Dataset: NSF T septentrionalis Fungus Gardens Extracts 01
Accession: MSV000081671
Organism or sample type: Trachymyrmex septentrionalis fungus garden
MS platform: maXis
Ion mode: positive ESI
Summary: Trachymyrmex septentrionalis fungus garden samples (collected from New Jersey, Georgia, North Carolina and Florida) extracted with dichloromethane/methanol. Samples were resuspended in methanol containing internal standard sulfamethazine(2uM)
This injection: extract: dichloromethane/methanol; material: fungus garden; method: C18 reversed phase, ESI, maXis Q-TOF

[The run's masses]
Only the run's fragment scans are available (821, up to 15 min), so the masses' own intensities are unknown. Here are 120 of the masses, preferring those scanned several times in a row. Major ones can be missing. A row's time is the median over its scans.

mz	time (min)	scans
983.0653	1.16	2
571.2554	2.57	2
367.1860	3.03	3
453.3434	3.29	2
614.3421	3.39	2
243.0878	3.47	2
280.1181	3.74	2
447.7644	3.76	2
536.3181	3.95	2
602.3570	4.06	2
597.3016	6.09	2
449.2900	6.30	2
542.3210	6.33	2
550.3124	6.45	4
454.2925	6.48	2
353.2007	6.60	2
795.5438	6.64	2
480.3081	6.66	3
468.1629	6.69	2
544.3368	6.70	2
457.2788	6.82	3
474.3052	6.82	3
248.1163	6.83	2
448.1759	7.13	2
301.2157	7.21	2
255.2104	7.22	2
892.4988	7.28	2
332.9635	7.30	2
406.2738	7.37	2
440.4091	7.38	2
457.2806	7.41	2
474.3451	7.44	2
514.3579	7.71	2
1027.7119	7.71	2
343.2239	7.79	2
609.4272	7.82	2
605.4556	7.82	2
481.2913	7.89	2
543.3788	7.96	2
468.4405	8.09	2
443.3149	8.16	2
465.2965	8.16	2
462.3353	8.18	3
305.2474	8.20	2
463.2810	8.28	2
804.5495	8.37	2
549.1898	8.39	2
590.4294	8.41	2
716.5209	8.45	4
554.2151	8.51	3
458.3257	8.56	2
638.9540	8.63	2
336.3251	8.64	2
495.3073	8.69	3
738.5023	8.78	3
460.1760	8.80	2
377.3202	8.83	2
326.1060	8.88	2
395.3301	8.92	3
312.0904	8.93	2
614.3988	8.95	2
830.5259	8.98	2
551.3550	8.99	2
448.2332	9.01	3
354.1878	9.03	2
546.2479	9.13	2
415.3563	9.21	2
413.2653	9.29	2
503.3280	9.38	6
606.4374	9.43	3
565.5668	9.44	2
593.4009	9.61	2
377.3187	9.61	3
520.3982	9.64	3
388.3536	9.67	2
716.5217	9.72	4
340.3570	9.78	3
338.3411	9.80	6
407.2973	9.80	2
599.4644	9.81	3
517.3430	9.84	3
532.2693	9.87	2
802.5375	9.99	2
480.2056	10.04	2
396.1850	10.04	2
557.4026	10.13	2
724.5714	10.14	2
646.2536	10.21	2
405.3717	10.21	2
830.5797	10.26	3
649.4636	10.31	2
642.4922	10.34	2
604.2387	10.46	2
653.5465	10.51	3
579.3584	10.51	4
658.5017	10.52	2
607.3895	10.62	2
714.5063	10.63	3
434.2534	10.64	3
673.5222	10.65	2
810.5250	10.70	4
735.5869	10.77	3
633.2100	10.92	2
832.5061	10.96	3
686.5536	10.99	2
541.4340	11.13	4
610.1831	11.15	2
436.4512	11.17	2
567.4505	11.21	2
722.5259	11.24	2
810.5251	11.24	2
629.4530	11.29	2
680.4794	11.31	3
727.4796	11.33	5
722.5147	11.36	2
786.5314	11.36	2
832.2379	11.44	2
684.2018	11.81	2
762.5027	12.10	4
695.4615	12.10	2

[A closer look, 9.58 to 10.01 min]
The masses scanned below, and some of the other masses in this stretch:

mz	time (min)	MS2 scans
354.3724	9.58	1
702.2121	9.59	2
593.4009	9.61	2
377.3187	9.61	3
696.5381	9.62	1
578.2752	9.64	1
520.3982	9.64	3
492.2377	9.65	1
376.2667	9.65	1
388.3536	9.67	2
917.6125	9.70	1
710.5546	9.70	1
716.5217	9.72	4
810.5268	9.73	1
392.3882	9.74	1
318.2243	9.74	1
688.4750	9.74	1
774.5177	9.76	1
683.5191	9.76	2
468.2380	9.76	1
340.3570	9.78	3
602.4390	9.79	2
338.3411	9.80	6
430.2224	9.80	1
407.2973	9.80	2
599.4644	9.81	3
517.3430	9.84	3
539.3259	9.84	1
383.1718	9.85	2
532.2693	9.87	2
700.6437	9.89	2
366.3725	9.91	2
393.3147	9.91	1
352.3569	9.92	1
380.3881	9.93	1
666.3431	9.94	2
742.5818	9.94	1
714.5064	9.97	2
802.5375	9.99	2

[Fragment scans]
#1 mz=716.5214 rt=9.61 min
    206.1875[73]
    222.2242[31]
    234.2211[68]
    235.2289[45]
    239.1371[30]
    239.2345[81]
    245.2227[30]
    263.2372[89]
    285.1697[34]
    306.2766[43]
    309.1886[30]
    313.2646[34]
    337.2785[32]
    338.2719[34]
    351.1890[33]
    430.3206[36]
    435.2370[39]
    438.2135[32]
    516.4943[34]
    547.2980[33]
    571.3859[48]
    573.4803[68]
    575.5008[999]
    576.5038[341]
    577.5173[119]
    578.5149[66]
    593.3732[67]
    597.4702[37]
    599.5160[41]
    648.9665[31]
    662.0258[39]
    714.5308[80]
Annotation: Lipid: PE 34:2 (C39H74NO8P, [M+H]+). Only the total of carbons and double bonds is known.
Fragment ions: 234.2211: C16H28N+; 263.2372: C18H31O+; 575.5008: C37H67O4+; 577.5173: C37H69O4+; 578.5149: C36H68NO4+; 599.5160: C36H72O4P+

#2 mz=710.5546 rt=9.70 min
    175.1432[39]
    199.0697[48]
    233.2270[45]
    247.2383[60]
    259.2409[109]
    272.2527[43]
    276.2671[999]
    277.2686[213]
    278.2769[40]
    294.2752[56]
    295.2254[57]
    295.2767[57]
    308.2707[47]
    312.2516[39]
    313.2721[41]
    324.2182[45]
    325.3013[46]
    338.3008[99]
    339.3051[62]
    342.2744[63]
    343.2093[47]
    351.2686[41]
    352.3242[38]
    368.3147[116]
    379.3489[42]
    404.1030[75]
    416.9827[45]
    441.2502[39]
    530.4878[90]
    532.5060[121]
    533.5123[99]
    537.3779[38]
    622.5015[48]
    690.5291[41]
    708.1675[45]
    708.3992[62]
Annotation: Probably HexCer 35:3;O2, C41H75NO8, as [M+H]+.
Fragment ions: 233.2270: C17H29+; 259.2409: C19H31+; 276.2671: C19H34N+; 295.2254: C18H31O3+; 313.2721: C19H37O3+; 324.2182: C18H30NO4+; 339.3051: C25H39+; 351.2686: C25H35O+; 368.3147: C22H42NO3+; 532.5060: C35H66NO2+; 622.5015: C37H68NO6+ (loss of C4H8O2)

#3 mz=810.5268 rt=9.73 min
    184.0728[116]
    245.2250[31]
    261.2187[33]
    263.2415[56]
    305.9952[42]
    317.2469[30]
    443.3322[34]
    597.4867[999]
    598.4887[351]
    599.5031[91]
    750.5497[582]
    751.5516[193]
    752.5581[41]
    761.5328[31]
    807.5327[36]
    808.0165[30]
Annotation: A weak lead: PS 38:5, C44H76NO10P, [M+H]+.
Fragment ions: 184.0728: C5H15NO4P+; 599.5031: C39H67O4+

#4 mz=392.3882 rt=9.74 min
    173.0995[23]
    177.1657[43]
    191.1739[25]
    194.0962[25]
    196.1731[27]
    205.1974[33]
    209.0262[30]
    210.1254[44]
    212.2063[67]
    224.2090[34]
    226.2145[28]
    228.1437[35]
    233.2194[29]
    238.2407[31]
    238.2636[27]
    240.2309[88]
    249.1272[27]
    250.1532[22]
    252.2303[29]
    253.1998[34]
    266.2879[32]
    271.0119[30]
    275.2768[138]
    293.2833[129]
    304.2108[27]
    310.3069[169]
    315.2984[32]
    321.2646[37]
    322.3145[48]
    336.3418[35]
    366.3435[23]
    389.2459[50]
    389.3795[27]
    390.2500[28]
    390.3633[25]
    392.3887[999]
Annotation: Best ion formula, uncertain: C26H50NO+.

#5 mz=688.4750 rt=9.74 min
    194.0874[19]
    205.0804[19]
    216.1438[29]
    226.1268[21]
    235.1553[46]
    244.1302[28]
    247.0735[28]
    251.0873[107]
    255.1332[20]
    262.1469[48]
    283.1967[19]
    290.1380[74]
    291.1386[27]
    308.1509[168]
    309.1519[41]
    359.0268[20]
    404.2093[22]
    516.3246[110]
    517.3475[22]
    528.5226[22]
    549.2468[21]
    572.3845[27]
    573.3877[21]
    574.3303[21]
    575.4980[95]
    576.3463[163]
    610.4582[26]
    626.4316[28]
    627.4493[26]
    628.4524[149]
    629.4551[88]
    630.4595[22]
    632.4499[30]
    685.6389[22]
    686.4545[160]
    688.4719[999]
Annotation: Best ion formula, uncertain: C38H67NNaO8+. This scan alone may not settle the call.

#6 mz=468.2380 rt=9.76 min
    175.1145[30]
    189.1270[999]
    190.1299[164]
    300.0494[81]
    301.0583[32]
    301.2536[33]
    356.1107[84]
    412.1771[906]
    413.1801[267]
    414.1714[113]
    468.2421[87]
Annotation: Best ion formula, uncertain: C27H34NO6+. This scan alone may not settle the call.

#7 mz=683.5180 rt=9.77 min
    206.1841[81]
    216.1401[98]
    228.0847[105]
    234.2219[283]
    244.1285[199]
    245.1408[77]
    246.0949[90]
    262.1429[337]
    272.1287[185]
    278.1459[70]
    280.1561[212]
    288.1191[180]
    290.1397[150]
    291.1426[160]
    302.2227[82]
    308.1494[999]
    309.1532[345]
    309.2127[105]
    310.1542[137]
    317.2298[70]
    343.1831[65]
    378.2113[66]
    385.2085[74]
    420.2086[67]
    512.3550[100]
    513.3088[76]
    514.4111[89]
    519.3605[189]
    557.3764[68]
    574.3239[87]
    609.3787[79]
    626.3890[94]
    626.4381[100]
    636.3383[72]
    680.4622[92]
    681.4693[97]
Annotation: Best ion formula, uncertain: C38H71N2O8+. This ion alone may not settle the call.
Fragment ions: 234.2219: C16H28N+; 262.1429: C15H20NO3+; 272.1287: C16H18NO3+; 280.1561: C18H20N2O+•; 288.1191: C13H20O7+•; 290.1397: C16H20NO4+; 291.1426: C13H23O7+; 308.1494: C16H22NO5+; 378.2113: C17H32NO8+; 514.4111: C29H56NO6+; 557.3764: C29H53N2O8+

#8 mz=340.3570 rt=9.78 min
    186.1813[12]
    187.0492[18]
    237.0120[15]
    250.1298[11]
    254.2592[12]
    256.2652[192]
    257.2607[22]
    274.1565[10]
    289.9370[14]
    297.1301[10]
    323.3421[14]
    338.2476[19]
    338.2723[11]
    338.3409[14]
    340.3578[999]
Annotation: The ion is C22H46NO+. This scan alone may not settle the call.

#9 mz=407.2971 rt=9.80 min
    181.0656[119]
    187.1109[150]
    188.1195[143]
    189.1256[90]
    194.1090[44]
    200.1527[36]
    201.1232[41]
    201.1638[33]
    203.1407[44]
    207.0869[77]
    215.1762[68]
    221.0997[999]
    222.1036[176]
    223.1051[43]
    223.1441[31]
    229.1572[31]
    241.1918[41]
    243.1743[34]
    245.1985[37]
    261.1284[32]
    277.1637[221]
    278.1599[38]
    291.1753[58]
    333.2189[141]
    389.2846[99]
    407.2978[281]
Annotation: No confident match or formula.

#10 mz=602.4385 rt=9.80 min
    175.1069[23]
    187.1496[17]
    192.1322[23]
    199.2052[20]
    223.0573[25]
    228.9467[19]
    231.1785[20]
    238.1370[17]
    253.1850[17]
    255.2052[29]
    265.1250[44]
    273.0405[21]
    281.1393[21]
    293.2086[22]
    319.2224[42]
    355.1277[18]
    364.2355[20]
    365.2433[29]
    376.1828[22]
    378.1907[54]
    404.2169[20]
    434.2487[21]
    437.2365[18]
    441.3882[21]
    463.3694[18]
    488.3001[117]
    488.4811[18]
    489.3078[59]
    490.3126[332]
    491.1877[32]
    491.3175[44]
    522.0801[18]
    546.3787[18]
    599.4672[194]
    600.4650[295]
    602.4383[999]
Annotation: Best ion formula, uncertain: C34H61NNaO6+.

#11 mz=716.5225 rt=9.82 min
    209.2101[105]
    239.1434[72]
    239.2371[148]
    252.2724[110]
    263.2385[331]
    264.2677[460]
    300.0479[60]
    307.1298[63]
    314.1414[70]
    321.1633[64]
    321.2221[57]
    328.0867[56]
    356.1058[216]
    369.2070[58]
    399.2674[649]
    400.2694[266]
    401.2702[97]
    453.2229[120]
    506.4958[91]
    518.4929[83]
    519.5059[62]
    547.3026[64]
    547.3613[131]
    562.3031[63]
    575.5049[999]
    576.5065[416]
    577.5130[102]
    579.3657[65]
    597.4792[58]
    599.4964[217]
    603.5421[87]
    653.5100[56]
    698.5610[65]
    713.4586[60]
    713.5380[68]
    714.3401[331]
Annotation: [M+H]+ of PE 34:2, C39H74NO8P (rule-based lipid annotation).
Fragment ions: 239.1434: C17H19O+; 239.2371: C16H31O+; 264.2677: C18H34N+; 307.1298: C13H24O6P+; 321.2221: C23H29O+; 369.2070: C23H29O4+; 399.2674: C22H40O4P+; 518.4929: C34H64NO2+; 575.5049: C37H67O4+

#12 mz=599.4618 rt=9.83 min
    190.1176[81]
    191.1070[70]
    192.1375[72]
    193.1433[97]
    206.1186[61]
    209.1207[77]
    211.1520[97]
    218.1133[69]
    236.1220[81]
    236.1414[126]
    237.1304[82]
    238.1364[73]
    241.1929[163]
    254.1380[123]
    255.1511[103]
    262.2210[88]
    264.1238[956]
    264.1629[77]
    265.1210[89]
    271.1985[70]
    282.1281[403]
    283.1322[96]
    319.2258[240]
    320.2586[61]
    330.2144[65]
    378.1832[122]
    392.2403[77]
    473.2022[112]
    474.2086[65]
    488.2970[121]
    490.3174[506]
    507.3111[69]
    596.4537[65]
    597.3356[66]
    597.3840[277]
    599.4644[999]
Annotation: Best ion formula, uncertain: C36H64NaO5+. This ion alone may not settle the call. Some main peaks are unassigned, so the spectrum may be mixed.

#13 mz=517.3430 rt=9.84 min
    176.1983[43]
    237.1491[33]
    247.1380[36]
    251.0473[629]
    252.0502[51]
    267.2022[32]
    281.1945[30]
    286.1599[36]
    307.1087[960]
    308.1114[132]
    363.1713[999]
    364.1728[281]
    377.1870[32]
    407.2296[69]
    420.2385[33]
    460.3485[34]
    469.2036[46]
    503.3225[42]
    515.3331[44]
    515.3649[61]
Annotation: Likely formula C31H49O4P ([M+H]+, ion C31H50O4P+). Class: Organic phosphoric acids and derivatives.
Ranked candidates for C31H49O4P [M+H]+: CC(C)OP(=O)(Oc1ccc(C(C)(C)C)cc1C(C)(C)C)Oc1ccc(C(C)(C)C)cc1C(C)(C)C (in silico) 14%; CCCOP(=O)(Oc1ccc(C(C)(C)C)cc1C(C)(C)C)Oc1ccc(C(C)(C)C)cc1C(C)(C)C (in silico) 6%; something else 80%
Fragment ions: 251.0473: C12H12O4P+; 307.1087: C16H20O4P+; 363.1713: C20H28O4P+

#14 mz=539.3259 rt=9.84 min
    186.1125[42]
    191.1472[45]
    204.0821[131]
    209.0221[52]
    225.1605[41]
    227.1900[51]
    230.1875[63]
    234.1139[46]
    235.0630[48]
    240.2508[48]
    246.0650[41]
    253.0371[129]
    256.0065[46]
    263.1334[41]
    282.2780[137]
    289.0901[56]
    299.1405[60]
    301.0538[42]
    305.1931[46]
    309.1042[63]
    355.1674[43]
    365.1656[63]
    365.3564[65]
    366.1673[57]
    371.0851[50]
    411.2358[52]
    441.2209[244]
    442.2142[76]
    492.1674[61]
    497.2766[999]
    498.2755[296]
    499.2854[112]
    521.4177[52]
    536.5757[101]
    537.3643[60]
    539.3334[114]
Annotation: Elutes with scan 13, and the two masses fit one molecule, C31H49O4P, as [M+H]+ there and [M+Na]+ here. So this ion is probably C31H49NaO4P+.

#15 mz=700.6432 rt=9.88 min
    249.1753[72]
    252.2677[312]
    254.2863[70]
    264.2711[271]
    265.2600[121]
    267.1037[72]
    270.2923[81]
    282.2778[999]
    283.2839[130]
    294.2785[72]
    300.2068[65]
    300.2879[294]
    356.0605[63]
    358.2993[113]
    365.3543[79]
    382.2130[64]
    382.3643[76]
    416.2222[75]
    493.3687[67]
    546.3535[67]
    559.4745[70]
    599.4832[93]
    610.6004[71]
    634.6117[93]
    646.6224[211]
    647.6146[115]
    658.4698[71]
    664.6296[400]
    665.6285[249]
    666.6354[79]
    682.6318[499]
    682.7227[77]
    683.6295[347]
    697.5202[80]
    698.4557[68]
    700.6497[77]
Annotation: The ion is C42H86NO6+. This scan alone may not settle the call.
Fragment ions: 252.2677: C17H34N+; 282.2778: C18H36NO+; 294.2785: C19H36NO+; 634.6117: C41H80NO3+; 682.6318: C42H84NO5+ (loss of H2O); 700.6497: C42H86NO6+ precursor

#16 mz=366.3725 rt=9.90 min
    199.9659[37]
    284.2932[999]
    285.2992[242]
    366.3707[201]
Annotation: Likely formula C24H47NO ([M+H]+, ion C24H48NO+). This scan alone may not settle the call.
Ranked candidates for C24H47NO [M+H]+: N-cyclohexyloctadecanamide, CCCCCCCCCCCCCCCCCC(=O)NC1CCCCC1 23%; something else 77%
Fragment ions: 284.2932: C18H38NO+ (loss of C6H10); 366.3707: C24H48NO+ precursor

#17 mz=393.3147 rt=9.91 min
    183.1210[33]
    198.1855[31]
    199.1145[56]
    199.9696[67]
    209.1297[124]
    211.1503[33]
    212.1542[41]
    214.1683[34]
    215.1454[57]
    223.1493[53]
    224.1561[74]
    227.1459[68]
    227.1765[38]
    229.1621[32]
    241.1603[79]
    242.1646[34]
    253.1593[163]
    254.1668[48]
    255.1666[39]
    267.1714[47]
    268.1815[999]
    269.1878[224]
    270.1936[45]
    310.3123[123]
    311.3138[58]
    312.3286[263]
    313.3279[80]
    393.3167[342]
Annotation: Likely formula C28H40O ([M+H]+, ion C28H41O+). This scan alone may not settle the call.
Ranked candidates for C28H40O [M+H]+: Ergosta-4,6,8(14),22-tetraen-3-one, CC(C)C(C)C=CC(C)C1CCC2=C3C=CC4=CC(=O)CCC4(C)C3CCC21C 22%; C=C(C=CC(C)C1CCC2C3=CC=C4CCCCC4(C)C3CCC21C)C(C)C=O 5%; CC(C)C(C)C=CC(C)C1C=CC2C3=C(CCC21C)C1(C)CCC(=O)CC1=CC3 (in silico) 3%; something else 70%
Fragment ions: 253.1593: C18H21O+; 268.1815: C19H24O+•; 393.3167: C28H41O+ precursor

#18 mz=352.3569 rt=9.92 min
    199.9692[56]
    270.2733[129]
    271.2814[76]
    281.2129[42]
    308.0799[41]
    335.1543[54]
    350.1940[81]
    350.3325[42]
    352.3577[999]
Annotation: Best ion formula, uncertain: C23H46NO+. This scan alone may not settle the call.

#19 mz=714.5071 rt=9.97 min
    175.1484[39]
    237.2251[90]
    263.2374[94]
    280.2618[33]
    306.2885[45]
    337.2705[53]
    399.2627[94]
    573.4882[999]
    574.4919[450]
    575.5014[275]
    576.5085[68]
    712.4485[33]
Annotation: Fragments are those of a phosphatidylethanolamine. Mass fits PE 34:3, C39H72NO8P, as [M+H]+.
Fragment ions: 263.2374: C18H31O+; 573.4882: C37H65O4+; 575.5014: C37H67O4+

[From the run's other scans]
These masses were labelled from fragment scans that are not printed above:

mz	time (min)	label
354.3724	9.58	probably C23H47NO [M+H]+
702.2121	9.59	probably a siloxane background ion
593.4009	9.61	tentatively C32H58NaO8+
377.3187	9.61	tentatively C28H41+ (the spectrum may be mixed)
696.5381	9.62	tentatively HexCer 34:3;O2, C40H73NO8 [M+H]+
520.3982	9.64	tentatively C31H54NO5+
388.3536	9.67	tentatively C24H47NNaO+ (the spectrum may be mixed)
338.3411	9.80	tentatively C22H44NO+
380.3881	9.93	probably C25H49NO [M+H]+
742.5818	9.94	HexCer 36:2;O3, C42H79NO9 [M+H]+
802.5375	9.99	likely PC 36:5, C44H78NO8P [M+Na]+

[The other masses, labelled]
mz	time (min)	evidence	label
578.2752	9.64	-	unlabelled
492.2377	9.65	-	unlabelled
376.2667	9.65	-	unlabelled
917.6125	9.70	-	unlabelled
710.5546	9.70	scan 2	likely HexCer 35:3;O2, C41H75NO8 [M+H]+
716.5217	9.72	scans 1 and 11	PE 34:2, C39H74NO8P [M+H]+
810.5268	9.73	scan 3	tentatively PS 38:5, C44H76NO10P [M+H]+
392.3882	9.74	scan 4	tentatively C26H50NO+
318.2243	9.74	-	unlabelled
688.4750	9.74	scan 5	tentatively C38H67NNaO8+
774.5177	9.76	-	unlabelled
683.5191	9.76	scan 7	tentatively C38H71N2O8+
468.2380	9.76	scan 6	tentatively C27H34NO6+
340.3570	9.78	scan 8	probably C22H46NO+
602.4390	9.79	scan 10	tentatively C34H61NNaO6+
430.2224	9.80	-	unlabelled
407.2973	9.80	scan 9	unlabelled
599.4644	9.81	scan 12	tentatively C36H64NaO5+ (the spectrum may be mixed)
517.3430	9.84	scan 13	probably C31H49O4P [M+H]+
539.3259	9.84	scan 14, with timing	probably [M+Na]+ of the molecule that gives 517.3430 (C31H49O4P)
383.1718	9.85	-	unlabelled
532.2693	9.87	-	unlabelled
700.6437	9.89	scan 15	probably C42H86NO6+
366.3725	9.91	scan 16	probably C24H47NO [M+H]+
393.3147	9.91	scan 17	probably C28H40O [M+H]+
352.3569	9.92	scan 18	tentatively C23H46NO+
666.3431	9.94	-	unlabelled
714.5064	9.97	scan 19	PE 34:3, C39H72NO8P [M+H]+

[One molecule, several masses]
- At 9.84 min, 2 masses probably come from one molecule, C31H49O4P: 517.3430 [M+H]+ and 539.3259 [M+Na]+.